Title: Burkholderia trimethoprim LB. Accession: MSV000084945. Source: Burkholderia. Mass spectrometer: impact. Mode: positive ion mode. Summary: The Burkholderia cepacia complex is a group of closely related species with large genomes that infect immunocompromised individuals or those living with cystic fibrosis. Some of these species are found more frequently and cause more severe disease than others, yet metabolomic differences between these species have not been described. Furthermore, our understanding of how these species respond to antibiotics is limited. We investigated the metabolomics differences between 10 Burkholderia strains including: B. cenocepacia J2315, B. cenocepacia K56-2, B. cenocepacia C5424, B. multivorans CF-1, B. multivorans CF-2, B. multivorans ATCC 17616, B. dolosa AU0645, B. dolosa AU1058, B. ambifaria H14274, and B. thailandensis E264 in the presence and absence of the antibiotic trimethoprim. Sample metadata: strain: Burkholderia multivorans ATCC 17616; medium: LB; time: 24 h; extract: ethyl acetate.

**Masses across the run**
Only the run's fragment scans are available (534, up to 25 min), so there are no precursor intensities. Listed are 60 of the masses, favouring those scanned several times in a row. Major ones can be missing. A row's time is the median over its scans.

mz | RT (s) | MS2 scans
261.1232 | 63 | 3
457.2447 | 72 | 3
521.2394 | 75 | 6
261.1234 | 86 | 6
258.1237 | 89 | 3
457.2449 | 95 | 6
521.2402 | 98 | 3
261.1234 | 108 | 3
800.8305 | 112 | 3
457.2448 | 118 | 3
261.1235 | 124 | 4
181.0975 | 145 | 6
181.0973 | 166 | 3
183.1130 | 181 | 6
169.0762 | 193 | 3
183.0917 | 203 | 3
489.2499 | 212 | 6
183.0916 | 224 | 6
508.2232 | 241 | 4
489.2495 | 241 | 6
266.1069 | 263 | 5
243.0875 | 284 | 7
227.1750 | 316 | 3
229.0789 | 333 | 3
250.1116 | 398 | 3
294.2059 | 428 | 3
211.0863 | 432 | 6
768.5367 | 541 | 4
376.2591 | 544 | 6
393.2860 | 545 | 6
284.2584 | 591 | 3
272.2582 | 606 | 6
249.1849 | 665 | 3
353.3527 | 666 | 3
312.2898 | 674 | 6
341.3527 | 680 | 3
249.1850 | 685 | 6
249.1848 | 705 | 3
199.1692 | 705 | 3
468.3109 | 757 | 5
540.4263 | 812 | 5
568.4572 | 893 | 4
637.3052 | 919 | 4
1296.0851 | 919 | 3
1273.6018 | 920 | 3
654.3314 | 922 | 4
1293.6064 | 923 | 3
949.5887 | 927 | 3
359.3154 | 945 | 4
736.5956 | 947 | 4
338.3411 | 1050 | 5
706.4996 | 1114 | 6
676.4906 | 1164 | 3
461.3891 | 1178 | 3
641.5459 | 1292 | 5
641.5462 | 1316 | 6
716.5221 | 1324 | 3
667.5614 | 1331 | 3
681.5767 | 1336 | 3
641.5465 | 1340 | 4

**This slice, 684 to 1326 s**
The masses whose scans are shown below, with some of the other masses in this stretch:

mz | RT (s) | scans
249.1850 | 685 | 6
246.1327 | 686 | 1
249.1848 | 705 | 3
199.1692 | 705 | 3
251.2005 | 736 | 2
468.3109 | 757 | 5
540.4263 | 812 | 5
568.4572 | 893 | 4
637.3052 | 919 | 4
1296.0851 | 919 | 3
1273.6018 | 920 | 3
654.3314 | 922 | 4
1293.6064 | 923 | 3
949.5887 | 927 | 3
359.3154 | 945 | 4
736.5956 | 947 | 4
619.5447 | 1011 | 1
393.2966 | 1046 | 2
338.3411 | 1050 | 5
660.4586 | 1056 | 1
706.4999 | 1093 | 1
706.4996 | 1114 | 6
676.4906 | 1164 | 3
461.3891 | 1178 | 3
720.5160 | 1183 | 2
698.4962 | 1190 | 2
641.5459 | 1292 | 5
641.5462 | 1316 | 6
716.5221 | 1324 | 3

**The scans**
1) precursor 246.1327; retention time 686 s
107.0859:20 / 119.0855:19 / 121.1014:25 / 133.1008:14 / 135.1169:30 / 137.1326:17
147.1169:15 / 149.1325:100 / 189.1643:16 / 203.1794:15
Small ions: 147.1169 C11H15+, 135.1169 C10H15+, 121.1014 C9H13+, 119.0855 C9H11+, 107.0859 C8H11+. No formula scored well. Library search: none.

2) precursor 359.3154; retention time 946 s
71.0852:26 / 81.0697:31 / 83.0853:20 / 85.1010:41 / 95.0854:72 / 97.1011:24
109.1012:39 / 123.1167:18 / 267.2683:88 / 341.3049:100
Lipid MG 18:0 (C21H42O4, [M+H]+), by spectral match. Branching and the place of the chain on the backbone are not determined.

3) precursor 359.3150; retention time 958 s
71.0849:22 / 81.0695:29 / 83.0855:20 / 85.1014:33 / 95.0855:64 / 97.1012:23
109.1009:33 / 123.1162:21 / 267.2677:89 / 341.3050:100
Peaks explained: 341.3050 C21H41O3+, 267.2677 C18H35O+, 109.1009 C8H13+, 95.0855 C7H11+, 85.1014 C6H13+, 81.0695 C6H9+. Tentative: MG 18:0 (C21H42O4, [M+H]+).

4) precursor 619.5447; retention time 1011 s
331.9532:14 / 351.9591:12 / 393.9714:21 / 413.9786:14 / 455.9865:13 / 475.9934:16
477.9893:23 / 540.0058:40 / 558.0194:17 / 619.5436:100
Reads as inorganic or metal-containing ion.

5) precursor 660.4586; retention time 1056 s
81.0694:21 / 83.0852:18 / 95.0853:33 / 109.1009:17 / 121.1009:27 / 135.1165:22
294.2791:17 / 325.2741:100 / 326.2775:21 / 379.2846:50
Probably PE 30:2, C35H66NO8P, as [M+H]+.

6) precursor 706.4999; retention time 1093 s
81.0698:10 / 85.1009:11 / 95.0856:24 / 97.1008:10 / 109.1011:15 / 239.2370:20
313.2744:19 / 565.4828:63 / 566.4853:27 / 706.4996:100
Composition C37H73NO9P+; not identified further.

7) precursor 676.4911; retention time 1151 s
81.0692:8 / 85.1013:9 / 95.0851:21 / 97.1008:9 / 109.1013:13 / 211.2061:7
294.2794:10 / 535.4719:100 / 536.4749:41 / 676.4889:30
Fragments are those of a phosphatidylethanolamine. Mass fits PE 31:1, C36H70NO8P, as [M+H]+. Sum composition; the individual chains are not resolved.

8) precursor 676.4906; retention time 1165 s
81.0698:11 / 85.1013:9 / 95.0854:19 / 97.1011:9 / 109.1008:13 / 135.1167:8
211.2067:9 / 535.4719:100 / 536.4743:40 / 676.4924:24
Fragments are those of a phosphatidylethanolamine. Mass fits PE 31:1, C36H70NO8P, as [M+H]+. Only the total of carbons and double bonds is known.

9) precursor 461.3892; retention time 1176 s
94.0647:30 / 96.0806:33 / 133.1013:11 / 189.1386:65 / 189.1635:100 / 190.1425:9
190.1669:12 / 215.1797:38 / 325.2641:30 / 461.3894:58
Fragment formulas: 215.1797 C16H23+, 189.1635 C14H21+, 189.1386 C12H17N2+. Tentative composition C32H49N2+.

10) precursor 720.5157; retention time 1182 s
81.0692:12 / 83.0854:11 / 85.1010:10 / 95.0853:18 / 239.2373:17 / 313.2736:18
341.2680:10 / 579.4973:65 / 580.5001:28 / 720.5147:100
Tentative composition C38H75NO9P+.

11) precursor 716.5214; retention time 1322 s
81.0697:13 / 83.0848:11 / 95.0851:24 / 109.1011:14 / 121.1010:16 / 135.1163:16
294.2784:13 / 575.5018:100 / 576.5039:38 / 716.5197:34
Fragments are those of a phosphatidylethanolamine. Mass fits PE 34:2, C39H74NO8P, as [M+H]+. Only the total of carbons and double bonds is known.

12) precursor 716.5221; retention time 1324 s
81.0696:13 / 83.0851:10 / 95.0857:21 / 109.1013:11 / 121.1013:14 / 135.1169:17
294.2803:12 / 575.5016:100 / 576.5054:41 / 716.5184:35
Fragment formulas: 575.5016 C37H67O4+, 135.1169 C10H15+, 121.1013 C9H13+, 95.0857 C7H11+. Lipid: PE 34:2 (C39H74NO8P, [M+H]+).

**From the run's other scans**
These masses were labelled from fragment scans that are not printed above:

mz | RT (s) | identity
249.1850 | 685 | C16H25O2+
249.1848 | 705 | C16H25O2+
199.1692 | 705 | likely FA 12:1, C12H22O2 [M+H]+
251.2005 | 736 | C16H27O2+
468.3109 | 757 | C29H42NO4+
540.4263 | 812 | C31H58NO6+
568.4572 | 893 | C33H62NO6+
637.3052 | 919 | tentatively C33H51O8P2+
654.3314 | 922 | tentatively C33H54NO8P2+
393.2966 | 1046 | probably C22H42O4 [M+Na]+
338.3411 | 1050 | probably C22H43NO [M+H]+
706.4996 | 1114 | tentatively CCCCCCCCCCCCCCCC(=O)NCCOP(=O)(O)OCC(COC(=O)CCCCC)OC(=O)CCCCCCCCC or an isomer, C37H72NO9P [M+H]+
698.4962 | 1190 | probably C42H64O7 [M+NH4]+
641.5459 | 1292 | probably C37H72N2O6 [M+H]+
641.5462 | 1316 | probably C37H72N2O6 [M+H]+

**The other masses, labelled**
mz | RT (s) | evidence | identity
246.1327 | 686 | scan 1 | unknown
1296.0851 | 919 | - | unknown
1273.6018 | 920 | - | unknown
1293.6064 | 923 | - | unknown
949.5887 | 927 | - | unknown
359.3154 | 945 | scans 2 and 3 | putatively MG 18:0, C21H42O4 [M+H]+
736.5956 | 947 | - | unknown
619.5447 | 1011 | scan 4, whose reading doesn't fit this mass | unknown
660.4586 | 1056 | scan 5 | likely PE 30:2, C35H66NO8P [M+H]+
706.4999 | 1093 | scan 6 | C37H73NO9P+
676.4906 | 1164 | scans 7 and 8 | PE 31:1, C36H70NO8P [M+H]+
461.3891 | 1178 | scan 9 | tentatively C32H49N2+
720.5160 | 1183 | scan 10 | tentatively C38H75NO9P+
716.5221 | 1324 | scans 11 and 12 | PE 34:2, C39H74NO8P [M+H]+